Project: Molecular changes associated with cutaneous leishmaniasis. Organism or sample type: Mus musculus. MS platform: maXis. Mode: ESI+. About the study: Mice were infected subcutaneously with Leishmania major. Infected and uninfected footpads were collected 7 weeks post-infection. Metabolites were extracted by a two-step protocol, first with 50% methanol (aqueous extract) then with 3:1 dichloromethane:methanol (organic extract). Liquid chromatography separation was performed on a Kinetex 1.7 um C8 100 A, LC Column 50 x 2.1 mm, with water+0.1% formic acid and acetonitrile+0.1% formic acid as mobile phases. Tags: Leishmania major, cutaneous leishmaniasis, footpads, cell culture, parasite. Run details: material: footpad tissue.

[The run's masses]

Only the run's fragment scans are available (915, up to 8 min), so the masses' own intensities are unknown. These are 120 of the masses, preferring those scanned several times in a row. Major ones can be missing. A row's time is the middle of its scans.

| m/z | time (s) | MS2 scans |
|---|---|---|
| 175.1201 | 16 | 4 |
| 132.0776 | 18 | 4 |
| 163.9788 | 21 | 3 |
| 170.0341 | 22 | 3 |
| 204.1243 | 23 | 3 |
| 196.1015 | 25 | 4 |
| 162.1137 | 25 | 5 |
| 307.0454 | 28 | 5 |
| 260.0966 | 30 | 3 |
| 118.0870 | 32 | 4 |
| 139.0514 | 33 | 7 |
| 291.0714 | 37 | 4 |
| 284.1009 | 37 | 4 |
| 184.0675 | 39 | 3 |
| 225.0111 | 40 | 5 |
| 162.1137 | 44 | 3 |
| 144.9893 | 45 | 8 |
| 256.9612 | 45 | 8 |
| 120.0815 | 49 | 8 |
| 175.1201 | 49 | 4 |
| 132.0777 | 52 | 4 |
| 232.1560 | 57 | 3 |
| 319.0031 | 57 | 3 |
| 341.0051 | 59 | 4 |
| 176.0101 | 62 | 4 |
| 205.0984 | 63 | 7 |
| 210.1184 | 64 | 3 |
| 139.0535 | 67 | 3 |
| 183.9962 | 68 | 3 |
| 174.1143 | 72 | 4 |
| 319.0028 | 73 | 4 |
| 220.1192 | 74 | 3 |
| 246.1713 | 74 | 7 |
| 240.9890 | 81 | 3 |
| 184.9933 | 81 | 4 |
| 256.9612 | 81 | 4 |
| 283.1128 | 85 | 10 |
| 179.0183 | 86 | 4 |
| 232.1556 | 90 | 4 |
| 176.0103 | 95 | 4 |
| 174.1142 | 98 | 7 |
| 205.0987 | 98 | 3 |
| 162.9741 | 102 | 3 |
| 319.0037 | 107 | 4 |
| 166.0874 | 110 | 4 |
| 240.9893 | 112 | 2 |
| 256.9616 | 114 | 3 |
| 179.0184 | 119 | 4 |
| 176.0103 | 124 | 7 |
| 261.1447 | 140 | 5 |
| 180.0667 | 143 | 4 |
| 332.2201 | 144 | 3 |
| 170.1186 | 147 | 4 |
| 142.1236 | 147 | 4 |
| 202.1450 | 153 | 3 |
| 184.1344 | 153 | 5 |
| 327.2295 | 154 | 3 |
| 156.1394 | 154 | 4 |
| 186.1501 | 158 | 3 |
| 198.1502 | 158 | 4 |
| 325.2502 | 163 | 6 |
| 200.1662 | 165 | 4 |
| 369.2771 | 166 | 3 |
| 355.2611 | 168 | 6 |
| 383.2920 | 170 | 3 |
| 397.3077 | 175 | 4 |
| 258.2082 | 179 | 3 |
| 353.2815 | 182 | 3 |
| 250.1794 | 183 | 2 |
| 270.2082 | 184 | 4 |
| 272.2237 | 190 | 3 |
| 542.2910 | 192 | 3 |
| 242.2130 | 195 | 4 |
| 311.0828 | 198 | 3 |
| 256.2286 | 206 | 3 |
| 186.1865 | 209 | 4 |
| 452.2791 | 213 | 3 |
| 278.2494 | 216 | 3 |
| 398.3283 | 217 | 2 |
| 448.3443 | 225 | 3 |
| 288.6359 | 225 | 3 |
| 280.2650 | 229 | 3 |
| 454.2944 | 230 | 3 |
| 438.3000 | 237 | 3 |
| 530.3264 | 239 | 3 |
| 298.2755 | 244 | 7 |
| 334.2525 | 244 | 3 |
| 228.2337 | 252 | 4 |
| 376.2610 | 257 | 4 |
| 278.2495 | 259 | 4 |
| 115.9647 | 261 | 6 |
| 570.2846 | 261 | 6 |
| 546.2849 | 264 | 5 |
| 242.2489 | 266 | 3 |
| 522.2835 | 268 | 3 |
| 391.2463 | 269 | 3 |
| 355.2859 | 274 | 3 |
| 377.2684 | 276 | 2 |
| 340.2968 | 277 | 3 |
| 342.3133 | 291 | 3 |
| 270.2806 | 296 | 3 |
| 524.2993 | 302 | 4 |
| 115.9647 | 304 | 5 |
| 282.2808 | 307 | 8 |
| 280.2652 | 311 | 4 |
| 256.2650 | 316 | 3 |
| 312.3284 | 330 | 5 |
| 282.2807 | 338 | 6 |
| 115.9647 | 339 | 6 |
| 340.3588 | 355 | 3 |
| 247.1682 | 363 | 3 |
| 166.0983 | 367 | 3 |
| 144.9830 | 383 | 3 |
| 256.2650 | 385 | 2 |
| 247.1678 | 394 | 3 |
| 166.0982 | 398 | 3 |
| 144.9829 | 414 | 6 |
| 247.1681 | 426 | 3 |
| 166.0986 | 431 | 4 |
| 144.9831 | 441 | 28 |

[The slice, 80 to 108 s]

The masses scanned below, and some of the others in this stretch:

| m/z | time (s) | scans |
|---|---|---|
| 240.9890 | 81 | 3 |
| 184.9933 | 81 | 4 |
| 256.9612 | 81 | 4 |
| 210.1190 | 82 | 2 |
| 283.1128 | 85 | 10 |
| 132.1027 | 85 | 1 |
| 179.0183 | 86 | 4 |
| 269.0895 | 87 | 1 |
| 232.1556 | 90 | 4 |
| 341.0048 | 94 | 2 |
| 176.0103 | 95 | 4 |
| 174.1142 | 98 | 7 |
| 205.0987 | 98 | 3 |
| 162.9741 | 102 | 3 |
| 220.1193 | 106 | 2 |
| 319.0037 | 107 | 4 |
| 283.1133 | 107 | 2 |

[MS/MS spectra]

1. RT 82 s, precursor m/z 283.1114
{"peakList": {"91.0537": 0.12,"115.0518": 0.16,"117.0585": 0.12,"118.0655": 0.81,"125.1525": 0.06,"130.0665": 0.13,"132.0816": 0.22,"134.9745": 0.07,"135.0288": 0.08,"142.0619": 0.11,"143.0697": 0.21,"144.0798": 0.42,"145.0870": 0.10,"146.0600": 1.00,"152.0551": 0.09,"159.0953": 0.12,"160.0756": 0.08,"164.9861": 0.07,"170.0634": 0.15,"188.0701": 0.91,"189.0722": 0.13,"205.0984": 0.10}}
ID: Tentative formulas, best first: C16H15N2O3+ 0.10. Fragments with one fitting formula: 132.0816 C9H10N+, 118.0655 C8H8N+.

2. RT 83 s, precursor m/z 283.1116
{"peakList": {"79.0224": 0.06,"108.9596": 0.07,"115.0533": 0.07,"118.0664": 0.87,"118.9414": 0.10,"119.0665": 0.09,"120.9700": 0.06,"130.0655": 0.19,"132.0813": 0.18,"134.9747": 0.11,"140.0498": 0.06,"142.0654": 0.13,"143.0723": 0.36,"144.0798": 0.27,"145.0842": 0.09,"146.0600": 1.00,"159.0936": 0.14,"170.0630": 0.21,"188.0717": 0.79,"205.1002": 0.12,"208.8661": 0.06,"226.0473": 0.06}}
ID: Tentative formulas, best first: C13H19N2O3S+ 0.09. Fragments with one fitting formula: 132.0813 C9H10N+, 130.0655 C9H8N+, 118.0664 C8H8N+. Commonly read as 130.0655 (indole methylene), though other structures fit.

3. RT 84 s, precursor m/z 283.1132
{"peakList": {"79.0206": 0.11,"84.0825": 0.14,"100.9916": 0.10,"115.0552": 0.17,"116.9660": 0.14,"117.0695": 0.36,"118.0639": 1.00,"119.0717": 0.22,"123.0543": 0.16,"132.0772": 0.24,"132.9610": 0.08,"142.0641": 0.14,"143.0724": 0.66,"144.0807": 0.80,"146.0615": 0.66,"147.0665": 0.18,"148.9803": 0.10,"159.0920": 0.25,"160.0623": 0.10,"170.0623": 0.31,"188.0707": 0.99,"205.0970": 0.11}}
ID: Fragments with one fitting formula: 117.0695 C9H9+, 115.0552 C9H7+.

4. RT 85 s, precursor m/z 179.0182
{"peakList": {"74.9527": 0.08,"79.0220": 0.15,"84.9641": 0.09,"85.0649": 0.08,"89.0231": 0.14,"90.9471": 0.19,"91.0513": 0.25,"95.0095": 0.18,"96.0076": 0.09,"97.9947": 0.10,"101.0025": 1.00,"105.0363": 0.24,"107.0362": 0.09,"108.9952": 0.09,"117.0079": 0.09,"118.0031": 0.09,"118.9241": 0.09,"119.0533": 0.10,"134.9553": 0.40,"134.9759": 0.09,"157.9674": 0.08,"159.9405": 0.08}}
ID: Best ion formula, uncertain: C4H12NaO2S2+. The call may need more than this one scan. Estimated probability 0.68.
Peak formulas, by exact mass:
m/z 79.0220 C2H7OS+ loss of C2H5NaOS
m/z 101.0025 C2H6NaOS+ loss of C2H6OS
m/z 105.0363 C4H9OS+
m/z 134.9553 CH4NaO2S2+ loss of C3H8

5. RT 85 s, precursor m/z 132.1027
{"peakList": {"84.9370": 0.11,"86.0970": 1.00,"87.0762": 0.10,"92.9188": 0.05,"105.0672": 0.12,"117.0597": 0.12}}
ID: Ion C6H14NO2+, likely [M+H]+ of C6H13NO2; structure open. Estimated probability 0.99. Class: Carboxylic acids and derivatives.
Peak formulas, by exact mass:
m/z 86.0970 C5H12N+ loss of CH2O2
Ranked candidates for C6H13NO2 [M+H]+:
Isoleucine, CCC(C)C(N)C(=O)O: 21%
Leucine, CC(C)CC(N)C(=O)O: 5%
not listed: 74%

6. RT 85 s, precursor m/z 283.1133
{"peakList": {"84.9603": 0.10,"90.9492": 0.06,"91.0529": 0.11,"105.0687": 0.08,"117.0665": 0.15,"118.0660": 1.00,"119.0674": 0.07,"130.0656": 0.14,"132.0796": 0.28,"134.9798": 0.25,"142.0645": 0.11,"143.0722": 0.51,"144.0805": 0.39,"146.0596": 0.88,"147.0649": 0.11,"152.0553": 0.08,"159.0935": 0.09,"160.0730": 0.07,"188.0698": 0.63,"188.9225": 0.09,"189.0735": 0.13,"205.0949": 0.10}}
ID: Fragments with one fitting formula: 130.0656 C9H8N+, 118.0660 C8H8N+.

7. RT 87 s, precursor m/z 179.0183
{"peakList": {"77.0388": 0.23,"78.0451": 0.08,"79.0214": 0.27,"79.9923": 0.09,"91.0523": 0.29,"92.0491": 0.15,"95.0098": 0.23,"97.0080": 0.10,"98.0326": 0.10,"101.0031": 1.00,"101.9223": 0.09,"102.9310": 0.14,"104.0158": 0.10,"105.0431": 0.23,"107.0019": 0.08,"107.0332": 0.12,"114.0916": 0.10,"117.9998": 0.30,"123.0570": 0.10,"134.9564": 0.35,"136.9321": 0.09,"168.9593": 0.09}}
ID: Best ion formula, uncertain: C4H12NaO2S2+. The call may need more than this one scan. Much of the strong signal is not assigned to this ion.

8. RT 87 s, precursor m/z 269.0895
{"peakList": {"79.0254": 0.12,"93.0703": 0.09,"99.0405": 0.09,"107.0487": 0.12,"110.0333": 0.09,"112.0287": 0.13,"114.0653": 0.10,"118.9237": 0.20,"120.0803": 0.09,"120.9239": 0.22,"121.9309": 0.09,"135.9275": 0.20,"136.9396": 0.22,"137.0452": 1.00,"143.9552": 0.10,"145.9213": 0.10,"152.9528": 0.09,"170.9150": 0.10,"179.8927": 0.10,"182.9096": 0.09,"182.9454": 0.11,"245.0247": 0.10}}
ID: Ion C10H13N4O5+, likely [M+H]+ of C10H12N4O5; structure open. Estimated probability 0.81.
Peak formulas, by exact mass:
m/z 93.0703 C7H9+
m/z 107.0487 C7H7O+
m/z 114.0653 C4H8N3O+
m/z 120.0803 C8H10N+
Ranked candidates for C10H12N4O5 [M+H]+:
Inosine, O=c1nc[nH]c2c1ncn2C1OC(CO)C(O)C1O: 18%
Allopurinol riboside, OCC1OC(n2ncc3c(O)ncnc32)C(O)C1O: 7%
O=C1N=CN=C2C1C=NN2C1OC(CO)C(O)C1O: 4%
not listed: 71%

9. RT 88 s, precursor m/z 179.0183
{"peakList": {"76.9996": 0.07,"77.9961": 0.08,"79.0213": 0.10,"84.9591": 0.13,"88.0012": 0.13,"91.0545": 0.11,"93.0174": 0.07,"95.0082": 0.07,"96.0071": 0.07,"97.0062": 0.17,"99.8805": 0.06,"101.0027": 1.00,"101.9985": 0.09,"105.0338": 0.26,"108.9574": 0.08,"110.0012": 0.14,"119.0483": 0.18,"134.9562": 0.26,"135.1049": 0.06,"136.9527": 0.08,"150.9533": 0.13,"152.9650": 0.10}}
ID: Best ion formula, uncertain: C4H12NaO2S2+. The call may need more than this one scan. Much of the strong signal is not assigned to this ion.

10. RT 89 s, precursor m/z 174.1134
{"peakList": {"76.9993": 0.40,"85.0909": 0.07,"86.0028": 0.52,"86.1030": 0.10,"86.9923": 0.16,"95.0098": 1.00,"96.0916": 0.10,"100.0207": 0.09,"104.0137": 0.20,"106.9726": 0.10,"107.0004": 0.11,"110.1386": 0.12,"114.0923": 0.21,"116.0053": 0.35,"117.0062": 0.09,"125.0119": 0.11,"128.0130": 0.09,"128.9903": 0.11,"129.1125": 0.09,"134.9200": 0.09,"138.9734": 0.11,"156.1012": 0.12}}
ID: Neutral losses: H2O to 156.1012, C2H4O2 to 114.0923. Fragments with one fitting formula: 114.0923 C6H12NO+.

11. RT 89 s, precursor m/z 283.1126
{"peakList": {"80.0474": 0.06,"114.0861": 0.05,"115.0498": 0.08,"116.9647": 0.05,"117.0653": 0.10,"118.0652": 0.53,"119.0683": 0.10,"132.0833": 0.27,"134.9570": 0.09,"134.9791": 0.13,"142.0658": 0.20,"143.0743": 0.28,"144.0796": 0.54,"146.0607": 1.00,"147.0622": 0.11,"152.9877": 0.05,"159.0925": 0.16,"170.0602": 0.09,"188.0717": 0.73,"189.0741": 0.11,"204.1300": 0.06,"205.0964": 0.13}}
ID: Fragments with one fitting formula: 118.0652 C8H8N+, 117.0653 C4H9N2O2+, 115.0498 C4H7N2O2+.

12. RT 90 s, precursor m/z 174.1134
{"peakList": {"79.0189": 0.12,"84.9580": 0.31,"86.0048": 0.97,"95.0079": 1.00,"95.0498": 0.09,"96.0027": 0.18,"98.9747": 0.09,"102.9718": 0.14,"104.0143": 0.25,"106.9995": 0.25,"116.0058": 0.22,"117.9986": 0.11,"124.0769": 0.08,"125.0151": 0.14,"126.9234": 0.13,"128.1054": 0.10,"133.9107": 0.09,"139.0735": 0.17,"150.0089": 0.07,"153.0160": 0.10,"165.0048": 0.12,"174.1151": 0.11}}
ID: Not annotated.

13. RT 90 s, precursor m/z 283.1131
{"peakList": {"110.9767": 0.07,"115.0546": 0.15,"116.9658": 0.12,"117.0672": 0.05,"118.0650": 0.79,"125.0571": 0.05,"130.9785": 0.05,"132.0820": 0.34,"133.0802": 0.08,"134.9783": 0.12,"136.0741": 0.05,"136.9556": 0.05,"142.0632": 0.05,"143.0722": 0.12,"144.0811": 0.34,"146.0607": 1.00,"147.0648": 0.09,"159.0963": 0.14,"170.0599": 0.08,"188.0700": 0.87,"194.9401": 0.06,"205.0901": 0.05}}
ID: Tentative formulas, best first: C13H19N2O3S+ 0.37. Fragments with one fitting formula: 144.0811 C10H10N+, 132.0820 C9H10N+, 118.0650 C8H8N+, 115.0546 C9H7+.

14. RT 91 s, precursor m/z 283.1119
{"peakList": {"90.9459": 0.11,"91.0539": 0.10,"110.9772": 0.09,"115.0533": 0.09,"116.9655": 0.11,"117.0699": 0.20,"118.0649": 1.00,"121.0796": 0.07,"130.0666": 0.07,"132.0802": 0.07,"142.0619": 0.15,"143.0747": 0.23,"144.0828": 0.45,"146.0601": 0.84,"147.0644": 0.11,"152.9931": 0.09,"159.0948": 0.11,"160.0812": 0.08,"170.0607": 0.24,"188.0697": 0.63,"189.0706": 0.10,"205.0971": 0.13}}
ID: Fragments with one fitting formula: 118.0649 C8H8N+, 117.0699 C9H9+, 91.0539 C7H7+.

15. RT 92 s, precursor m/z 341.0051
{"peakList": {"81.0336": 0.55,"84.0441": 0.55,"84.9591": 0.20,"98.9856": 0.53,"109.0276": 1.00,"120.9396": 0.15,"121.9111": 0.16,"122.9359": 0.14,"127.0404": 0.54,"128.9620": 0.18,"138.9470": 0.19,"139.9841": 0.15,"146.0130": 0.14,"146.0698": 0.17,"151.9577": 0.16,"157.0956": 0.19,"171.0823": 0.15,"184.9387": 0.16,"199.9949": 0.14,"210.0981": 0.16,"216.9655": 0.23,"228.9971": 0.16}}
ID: Ion formula C6H15O12P2+; adduct and structure open.

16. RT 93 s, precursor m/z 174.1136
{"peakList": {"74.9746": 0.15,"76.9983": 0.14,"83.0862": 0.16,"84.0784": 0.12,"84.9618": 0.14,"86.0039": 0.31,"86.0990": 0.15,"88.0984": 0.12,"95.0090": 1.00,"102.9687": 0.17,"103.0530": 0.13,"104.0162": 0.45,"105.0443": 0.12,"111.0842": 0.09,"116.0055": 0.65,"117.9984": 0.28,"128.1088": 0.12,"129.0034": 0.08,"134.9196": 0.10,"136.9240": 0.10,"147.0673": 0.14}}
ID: Fragments with one fitting formula: 105.0443 C6H5N2+, 83.0862 C6H11+.

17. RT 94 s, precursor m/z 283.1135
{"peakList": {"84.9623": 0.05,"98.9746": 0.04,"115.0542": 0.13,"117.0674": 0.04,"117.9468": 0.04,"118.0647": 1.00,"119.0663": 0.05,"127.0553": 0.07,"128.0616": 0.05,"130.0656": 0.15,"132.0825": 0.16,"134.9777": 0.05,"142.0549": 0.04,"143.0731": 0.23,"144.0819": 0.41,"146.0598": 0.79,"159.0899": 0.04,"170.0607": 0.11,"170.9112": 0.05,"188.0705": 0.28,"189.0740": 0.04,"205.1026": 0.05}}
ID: Fragments with one fitting formula: 144.0819 C10H10N+, 130.0656 C9H8N+, 115.0542 C9H7+. Commonly read as 130.0656 (indole methylene), though other structures fit.

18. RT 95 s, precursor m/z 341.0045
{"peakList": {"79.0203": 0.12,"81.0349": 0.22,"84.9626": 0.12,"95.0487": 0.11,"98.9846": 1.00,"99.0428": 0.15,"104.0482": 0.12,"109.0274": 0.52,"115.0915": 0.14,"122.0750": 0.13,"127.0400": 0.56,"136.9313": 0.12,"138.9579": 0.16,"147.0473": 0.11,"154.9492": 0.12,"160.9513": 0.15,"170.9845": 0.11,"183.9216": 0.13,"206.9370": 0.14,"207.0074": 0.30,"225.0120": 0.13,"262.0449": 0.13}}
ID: Ion formula C6H15O12P2+; adduct and structure open.

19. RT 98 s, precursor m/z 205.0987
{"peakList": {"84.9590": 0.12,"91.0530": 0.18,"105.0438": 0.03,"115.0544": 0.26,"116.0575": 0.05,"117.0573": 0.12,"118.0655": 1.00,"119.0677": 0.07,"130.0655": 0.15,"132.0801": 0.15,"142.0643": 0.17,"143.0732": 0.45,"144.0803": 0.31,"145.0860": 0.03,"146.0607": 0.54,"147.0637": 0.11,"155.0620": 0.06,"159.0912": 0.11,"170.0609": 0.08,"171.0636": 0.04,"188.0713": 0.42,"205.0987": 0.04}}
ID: Ion formula C11H13N2O2+; adduct and structure open. Estimated probability 0.92.
Peak formulas, by exact mass:
m/z 115.0544 C9H7+ loss of C2H6N2O2
m/z 117.0573 C8H7N+•
m/z 118.0655 C8H8N+ loss of C3H5NO2
m/z 130.0655 C9H8N+ loss of C2H5NO2
m/z 132.0801 C9H10N+ loss of C2H3NO2
m/z 142.0643 C10H8N+ loss of CH5NO2
m/z 143.0732 C10H9N+•
m/z 144.0803 C10H10N+ loss of CH3NO2
m/z 146.0607 C9H8NO+ loss of C2H5NO
m/z 159.0912 C10H11N2+ loss of CH2O2
m/z 170.0609 C11H8NO+ loss of H2O + NH3
m/z 188.0713 C11H10NO2+ loss of NH3
m/z 205.0987 precursor
Ranked candidates for C11H12N2O2 [M+H]+:
Tryptophan, NC(Cc1c[nH]c2ccccc12)C(=O)O: 23%
not listed: 77%

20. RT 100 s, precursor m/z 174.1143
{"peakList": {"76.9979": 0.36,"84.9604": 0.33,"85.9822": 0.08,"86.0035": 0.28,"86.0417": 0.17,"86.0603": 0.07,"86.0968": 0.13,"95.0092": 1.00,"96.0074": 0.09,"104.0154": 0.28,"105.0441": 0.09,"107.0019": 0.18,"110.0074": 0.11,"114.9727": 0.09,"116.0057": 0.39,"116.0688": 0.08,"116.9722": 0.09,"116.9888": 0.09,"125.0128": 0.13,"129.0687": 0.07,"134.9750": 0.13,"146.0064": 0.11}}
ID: Fragments with one fitting formula: 86.0968 C5H12N+, 86.0603 C4H8NO+.

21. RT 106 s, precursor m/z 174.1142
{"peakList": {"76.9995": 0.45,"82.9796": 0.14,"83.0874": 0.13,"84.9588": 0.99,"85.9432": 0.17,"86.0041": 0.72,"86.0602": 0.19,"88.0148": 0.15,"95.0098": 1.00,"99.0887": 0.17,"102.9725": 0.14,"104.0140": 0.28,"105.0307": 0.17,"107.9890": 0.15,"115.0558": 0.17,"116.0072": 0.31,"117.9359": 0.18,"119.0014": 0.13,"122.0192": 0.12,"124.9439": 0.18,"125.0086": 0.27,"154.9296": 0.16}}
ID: Best ion formula, uncertain: C8H16NO3+. This scan alone may not settle the call. Much of the strong signal is not assigned to this ion.

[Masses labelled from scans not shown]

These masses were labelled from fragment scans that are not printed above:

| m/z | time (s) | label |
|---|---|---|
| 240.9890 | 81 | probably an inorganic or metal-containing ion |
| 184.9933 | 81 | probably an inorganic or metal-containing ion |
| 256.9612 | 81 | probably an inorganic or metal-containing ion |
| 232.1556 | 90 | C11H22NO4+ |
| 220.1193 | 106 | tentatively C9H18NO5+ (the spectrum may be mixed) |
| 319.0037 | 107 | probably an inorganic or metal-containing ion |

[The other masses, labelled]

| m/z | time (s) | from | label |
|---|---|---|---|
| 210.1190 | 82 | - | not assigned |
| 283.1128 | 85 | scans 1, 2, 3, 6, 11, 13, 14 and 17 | not assigned |
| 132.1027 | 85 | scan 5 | probably C6H13NO2 [M+H]+ |
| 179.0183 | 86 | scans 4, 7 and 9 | tentatively C4H12NaO2S2+ |
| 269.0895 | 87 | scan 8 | probably C10H12N4O5 [M+H]+ |
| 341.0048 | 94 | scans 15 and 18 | probably C6H15O12P2+ |
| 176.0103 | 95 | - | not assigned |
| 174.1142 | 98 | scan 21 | tentatively C8H16NO3+ (the spectrum may be mixed) |
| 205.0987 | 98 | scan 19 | C11H13N2O2+ |
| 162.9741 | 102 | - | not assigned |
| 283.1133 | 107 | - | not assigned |